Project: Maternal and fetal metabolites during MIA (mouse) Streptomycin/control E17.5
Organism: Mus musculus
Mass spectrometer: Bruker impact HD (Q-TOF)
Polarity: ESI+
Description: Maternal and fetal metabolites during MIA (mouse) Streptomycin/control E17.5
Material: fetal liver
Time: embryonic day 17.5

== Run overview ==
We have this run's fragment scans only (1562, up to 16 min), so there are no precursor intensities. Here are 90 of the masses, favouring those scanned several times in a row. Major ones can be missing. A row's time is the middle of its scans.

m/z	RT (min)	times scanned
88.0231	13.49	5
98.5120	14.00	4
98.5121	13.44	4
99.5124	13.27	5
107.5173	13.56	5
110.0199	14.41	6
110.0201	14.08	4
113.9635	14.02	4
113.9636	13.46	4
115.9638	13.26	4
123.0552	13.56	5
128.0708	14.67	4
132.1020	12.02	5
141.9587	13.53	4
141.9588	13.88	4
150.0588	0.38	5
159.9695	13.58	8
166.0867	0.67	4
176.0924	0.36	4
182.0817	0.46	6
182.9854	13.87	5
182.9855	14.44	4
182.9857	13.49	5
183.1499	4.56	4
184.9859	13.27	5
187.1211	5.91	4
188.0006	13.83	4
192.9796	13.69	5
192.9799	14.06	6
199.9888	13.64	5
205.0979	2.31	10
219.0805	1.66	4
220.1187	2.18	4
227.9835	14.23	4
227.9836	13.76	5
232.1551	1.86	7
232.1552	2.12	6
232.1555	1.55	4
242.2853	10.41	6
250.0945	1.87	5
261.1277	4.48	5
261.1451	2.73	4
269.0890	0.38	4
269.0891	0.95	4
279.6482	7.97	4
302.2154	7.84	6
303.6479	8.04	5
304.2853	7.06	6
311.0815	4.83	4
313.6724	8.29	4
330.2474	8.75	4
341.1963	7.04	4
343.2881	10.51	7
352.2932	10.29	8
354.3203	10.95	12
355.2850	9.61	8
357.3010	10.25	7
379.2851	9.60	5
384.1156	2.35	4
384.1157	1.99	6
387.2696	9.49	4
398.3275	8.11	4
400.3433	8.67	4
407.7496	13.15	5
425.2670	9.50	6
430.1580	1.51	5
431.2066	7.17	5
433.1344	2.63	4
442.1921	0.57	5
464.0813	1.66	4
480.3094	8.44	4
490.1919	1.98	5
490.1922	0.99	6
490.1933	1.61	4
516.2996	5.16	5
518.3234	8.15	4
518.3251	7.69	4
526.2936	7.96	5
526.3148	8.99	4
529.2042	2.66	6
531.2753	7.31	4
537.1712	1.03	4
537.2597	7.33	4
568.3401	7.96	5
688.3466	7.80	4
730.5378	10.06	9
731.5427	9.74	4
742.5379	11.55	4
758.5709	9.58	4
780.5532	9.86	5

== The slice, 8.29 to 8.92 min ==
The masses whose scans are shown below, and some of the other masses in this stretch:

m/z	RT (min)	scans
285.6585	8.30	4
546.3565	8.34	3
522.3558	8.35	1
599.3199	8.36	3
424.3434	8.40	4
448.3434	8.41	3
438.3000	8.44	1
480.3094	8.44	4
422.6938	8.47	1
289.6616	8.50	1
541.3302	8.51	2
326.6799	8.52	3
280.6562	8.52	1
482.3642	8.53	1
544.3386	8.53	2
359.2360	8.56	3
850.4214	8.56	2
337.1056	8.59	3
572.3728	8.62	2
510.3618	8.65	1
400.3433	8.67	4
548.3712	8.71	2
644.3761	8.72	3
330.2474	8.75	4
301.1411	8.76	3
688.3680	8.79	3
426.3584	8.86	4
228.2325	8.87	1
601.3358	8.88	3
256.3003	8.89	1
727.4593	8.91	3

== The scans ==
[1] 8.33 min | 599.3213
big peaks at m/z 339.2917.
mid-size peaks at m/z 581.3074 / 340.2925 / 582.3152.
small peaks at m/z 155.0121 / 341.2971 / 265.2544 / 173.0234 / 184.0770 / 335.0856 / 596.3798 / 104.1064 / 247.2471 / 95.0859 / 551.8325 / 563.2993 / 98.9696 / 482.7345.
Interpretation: C27H52O12P+; most likely C27H51O12P as [M+H]+. No structure assigned. (p = 0.94). Class: Glycerophospholipids.
Peak assignments: 265.2544 C18H33O+; 339.2917 C21H39O3+; 581.3074 C27H50O11P+

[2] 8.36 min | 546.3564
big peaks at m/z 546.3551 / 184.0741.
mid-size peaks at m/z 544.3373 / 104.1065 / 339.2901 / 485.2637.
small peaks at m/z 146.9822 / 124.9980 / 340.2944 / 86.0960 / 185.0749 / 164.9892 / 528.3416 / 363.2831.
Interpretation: C28H53NO7P+; most likely C28H52NO7P as [M+H]+. No structure assigned. (p = 0.76). Class: Glycerophospholipids. A better scan would help confirm this.
Peak assignments: 86.0960 C5H12N+; 104.1065 C5H14NO+; 184.0741 C5H15NO4P+; 339.2901 C21H39O3+; 546.3551 C28H53NO7P+ (precursor)

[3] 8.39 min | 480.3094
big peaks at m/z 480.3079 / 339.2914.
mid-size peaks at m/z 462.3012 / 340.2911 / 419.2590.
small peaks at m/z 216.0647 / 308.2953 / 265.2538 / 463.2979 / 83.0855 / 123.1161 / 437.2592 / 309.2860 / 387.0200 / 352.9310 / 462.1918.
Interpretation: lysophosphatidylethanolamine; LPE 18:1; C23H46NO7P; [M+H]+.
Peak assignments: 83.0855 C6H11+; 265.2538 C18H33O+; 308.2953 C20H38NO+; 339.2914 C21H39O3+; 462.3012 C23H45NO6P+; 480.3079 C23H47NO7P+ (precursor)

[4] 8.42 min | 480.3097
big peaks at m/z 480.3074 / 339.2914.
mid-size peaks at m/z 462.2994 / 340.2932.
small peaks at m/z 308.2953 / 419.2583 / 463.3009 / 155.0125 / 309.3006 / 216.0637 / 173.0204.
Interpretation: [M+H]+ of LPE 18:1, C23H46NO7P (rule-based lipid annotation).
Peak assignments: 216.0637 C5H15NO6P+; 308.2953 C20H38NO+; 339.2914 C21H39O3+; 419.2583 C21H40O6P+; 462.2994 C23H45NO6P+; 480.3074 C23H47NO7P+ (precursor)

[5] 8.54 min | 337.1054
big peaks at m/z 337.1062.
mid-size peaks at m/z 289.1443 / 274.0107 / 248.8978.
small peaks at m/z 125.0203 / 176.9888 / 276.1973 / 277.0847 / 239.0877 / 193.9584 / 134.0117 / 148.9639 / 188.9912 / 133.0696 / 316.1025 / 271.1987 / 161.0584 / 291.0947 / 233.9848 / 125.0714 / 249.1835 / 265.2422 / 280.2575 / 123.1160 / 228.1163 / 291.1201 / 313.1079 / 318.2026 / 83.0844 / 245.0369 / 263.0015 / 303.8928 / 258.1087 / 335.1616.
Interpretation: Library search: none. No formula scored well. Mass differences fit C2H4O2 to 277.0847. Fragments with one fitting formula: 125.0714 C6H9N2O+.

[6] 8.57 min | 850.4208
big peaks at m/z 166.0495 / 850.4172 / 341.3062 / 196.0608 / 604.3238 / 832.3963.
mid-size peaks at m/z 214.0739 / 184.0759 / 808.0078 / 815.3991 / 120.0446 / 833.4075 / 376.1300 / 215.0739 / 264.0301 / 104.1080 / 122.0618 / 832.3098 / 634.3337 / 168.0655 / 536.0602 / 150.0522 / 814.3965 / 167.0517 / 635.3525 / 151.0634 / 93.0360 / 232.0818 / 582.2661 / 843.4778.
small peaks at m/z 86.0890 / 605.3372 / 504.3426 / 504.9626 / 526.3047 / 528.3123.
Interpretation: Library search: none. No formula scored well. Fragments with one fitting formula: 104.1080 C5H14NO+.

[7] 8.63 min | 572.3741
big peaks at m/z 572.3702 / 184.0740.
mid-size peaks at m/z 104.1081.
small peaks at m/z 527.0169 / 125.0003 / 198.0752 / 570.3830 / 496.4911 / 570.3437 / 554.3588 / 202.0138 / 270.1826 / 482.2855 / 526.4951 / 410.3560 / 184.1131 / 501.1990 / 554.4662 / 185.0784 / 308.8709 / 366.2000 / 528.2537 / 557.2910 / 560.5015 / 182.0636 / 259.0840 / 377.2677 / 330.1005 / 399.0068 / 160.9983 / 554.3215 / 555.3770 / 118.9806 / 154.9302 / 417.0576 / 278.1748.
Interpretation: Level 3: LPC 22:4 | C30H54NO7P | [M+H]+.
Peak assignments: 104.1081 C5H14NO+; 125.0003 C2H6O4P+; 184.0740 C5H15NO4P+; 184.1131 C13H14N+; 270.1826 C11H29NO4P+; 278.1748 C16H24NO3+; 377.2677 C23H37O4+; 572.3702 C30H55NO7P+ (precursor)

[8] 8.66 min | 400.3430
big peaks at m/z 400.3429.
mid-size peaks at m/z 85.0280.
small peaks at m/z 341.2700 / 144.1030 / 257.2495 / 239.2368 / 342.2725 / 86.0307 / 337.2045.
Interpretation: Fragments are those of a acylcarnitine. Mass fits CAR 16:0, C23H45NO4, as [M+H]+. Branching and the place of the chain on the backbone are not determined.
Peak assignments: 85.0280 C4H5O2+; 144.1030 C7H14NO2+; 239.2368 C16H31O+; 341.2700 C20H37O4+; 400.3429 C23H46NO4+ (precursor)

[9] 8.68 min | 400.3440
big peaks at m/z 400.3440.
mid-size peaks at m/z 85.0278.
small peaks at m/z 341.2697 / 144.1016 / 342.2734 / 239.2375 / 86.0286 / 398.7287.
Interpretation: acylcarnitine; CAR 16:0; C23H45NO4; [M+H]+.
Peak assignments: 85.0278 C4H5O2+; 144.1016 C7H14NO2+; 239.2375 C16H31O+; 341.2697 C20H37O4+; 400.3440 C23H46NO4+ (precursor)

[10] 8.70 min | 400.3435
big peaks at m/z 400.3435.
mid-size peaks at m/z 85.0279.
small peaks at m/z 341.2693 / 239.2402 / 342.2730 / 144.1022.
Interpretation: CAR 16:0, C23H45NO4, [M+H]+; acylcarnitine by its class-specific fragments.
Peak assignments: 85.0279 C4H5O2+; 341.2693 C20H37O4+; 400.3435 C23H46NO4+ (precursor)

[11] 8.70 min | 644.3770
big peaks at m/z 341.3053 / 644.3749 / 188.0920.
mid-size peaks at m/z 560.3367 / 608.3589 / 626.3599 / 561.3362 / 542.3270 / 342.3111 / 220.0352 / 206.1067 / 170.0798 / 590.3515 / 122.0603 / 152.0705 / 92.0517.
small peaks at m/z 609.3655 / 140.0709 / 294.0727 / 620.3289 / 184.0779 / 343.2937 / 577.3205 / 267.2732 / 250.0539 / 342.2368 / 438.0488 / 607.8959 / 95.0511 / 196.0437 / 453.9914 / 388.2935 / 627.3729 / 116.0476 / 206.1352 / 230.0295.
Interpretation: C29H59NO12P+; most likely C29H58NO12P as [M+H]+. No structure assigned. (p = 0.91). Class: Glycerophospholipids.
Structure candidates for C29H58NO12P [M+H]+, most likely first: 29% CCCCCCCCCCCCCCCCCC(=O)OCC(O)COP(=O)(O)OCCNCC1(O)OCC(O)C(O)C1O; 17% CCCCCCCCCCCCCCCCCC(=O)OC(CO)COP(=O)(O)OCCNCC1(O)OCC(O)C(O)C1O; 54% not listed
Peak assignments: 122.0603 C7H8NO+; 140.0709 C7H10NO2+; 152.0705 C8H10NO2+; 188.0920 C8H14NO4+; 341.3053 C21H41O3+; 542.3270 C28H49NO7P+; 560.3367 C28H51NO8P+; 608.3589 C29H55NO10P+; 644.3749 C29H59NO12P+ (precursor)

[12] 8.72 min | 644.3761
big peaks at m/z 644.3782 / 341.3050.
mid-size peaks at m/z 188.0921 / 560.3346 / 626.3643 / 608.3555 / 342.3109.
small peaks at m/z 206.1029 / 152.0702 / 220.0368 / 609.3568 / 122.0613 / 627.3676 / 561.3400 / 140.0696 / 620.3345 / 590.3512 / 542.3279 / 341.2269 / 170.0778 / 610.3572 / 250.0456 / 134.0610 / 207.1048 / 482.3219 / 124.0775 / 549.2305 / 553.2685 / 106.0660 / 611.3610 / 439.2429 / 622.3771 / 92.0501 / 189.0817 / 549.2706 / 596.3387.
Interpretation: C29H59NO12P+; most likely C29H58NO12P as [M+H]+. No structure assigned. (p = 0.91). Class: Glycerophospholipids.
Structure candidates for C29H58NO12P [M+H]+, most likely first: 29% CCCCCCCCCCCCCCCCCC(=O)OCC(O)COP(=O)(O)OCCNCC1(O)OCC(O)C(O)C1O; 17% CCCCCCCCCCCCCCCCCC(=O)OC(CO)COP(=O)(O)OCCNCC1(O)OCC(O)C(O)C1O; 54% not listed
Peak assignments: 122.0613 C7H8NO+; 134.0610 C8H8NO+; 152.0702 C8H10NO2+; 188.0921 C8H14NO4+; 206.1029 C8H16NO5+; 220.0368 C7H11NO5P+; 341.2269 C26H29+; 341.3050 C21H41O3+; 542.3279 C28H49NO7P+; 560.3346 C28H51NO8P+; 608.3555 C29H55NO10P+; 644.3782 C29H59NO12P+ (precursor)

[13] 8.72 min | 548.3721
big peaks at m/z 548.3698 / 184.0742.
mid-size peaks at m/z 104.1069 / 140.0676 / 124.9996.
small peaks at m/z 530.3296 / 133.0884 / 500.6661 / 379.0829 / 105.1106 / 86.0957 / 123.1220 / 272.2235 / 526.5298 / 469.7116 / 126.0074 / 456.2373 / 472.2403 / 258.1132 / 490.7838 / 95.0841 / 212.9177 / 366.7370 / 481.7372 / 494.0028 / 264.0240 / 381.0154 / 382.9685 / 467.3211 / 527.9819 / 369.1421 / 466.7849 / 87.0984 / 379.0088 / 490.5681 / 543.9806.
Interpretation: Lipid: LPC 20:2 (C28H54NO7P, [M+H]+). The chain is known only by its carbons and double bonds.
Peak assignments: 86.0957 C5H12N+; 104.1069 C5H14NO+; 124.9996 C2H6O4P+; 184.0742 C5H15NO4P+; 272.2235 C15H30NO3+; 548.3698 C28H55NO7P+ (precursor)

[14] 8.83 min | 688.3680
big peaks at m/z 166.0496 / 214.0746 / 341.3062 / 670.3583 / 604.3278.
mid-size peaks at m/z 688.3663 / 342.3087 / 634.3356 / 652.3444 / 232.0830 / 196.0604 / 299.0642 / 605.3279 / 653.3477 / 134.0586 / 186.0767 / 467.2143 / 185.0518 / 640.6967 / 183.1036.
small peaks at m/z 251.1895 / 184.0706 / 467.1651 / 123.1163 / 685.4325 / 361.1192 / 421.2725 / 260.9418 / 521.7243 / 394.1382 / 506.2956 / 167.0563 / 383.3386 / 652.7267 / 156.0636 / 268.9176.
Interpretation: Formula only (level 4): C39H47F2N5O4, [M+H]+.
Peak assignments: 123.1163 C9H15+; 166.0496 C8H8NO3+; 167.0563 C6H7N4O2+; 186.0767 C8H12NO4+; 196.0604 C9H10NO4+; 232.0830 C10H10N5O2+; 299.0642 C16H9F2N2O2+; 341.3062 C21H41O3+; 361.1192 C21H17N2O4+; 394.1382 C22H18F2N3O2+; 421.2725 C29H35F2+; 605.3279 C38H42FN4O2+; 634.3356 C39H42F2N5O+; 670.3583 C39H46F2N5O3+; 688.3663 C39H48F2N5O4+ (precursor)

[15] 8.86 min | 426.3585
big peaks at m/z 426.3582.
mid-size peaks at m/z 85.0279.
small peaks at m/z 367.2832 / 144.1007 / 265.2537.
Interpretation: Ion formula C25H48NO4+; adduct and structure open. (p = 1.00). Class: Fatty Acyls.
Peak assignments: 85.0279 C4H5O2+; 265.2537 C18H33O+; 426.3582 C25H48NO4+ (precursor)

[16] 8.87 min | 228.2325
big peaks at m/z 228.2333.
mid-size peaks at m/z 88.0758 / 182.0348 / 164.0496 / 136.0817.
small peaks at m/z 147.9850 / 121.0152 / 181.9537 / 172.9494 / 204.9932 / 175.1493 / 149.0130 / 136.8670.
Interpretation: Tentative composition C14H30NO+.

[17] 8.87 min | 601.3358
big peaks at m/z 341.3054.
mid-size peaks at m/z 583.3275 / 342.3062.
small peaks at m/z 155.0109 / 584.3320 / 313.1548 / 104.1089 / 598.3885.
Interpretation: Lipid LPI 18:0 (C27H53O12P, [M+H]+); chains and positions are not fixed. (p = 0.92).
Peak assignments: 155.0109 C3H8O5P+; 341.3054 C21H41O3+; 583.3275 C27H52O11P+

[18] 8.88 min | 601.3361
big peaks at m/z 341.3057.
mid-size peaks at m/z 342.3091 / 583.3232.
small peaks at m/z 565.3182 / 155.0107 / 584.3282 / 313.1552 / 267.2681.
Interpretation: Lipid LPI 18:0 (C27H53O12P, [M+H]+); chains and positions are not fixed. (p = 0.93).
Peak assignments: 155.0107 C3H8O5P+; 341.3057 C21H41O3+; 583.3232 C27H52O11P+

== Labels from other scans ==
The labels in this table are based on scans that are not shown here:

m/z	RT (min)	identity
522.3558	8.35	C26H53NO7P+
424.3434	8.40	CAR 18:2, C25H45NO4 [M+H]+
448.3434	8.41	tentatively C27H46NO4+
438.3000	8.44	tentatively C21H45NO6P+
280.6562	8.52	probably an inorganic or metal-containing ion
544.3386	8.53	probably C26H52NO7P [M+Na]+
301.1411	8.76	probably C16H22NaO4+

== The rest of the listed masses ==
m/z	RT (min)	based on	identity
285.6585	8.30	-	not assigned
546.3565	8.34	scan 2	probably C28H52NO7P [M+H]+
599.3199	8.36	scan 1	probably C27H51O12P [M+H]+
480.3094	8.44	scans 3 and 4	LPE 18:1, C23H46NO7P [M+H]+
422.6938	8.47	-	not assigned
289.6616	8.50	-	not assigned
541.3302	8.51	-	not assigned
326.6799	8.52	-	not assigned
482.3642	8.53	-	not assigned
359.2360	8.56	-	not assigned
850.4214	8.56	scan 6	not assigned
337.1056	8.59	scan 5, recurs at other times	not assigned (perhaps background, or a peak's tail)
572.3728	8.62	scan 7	LPC 22:4, C30H54NO7P [M+H]+
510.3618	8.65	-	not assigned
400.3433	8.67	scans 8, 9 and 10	CAR 16:0, C23H45NO4 [M+H]+
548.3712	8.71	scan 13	LPC 20:2, C28H54NO7P [M+H]+
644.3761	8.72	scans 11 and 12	probably C29H58NO12P [M+H]+
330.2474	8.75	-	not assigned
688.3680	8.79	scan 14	probably C39H47F2N5O4 [M+H]+
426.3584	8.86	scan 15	C25H48NO4+
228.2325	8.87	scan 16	tentatively C14H30NO+
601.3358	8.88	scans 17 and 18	LPI 18:0, C27H53O12P [M+H]+
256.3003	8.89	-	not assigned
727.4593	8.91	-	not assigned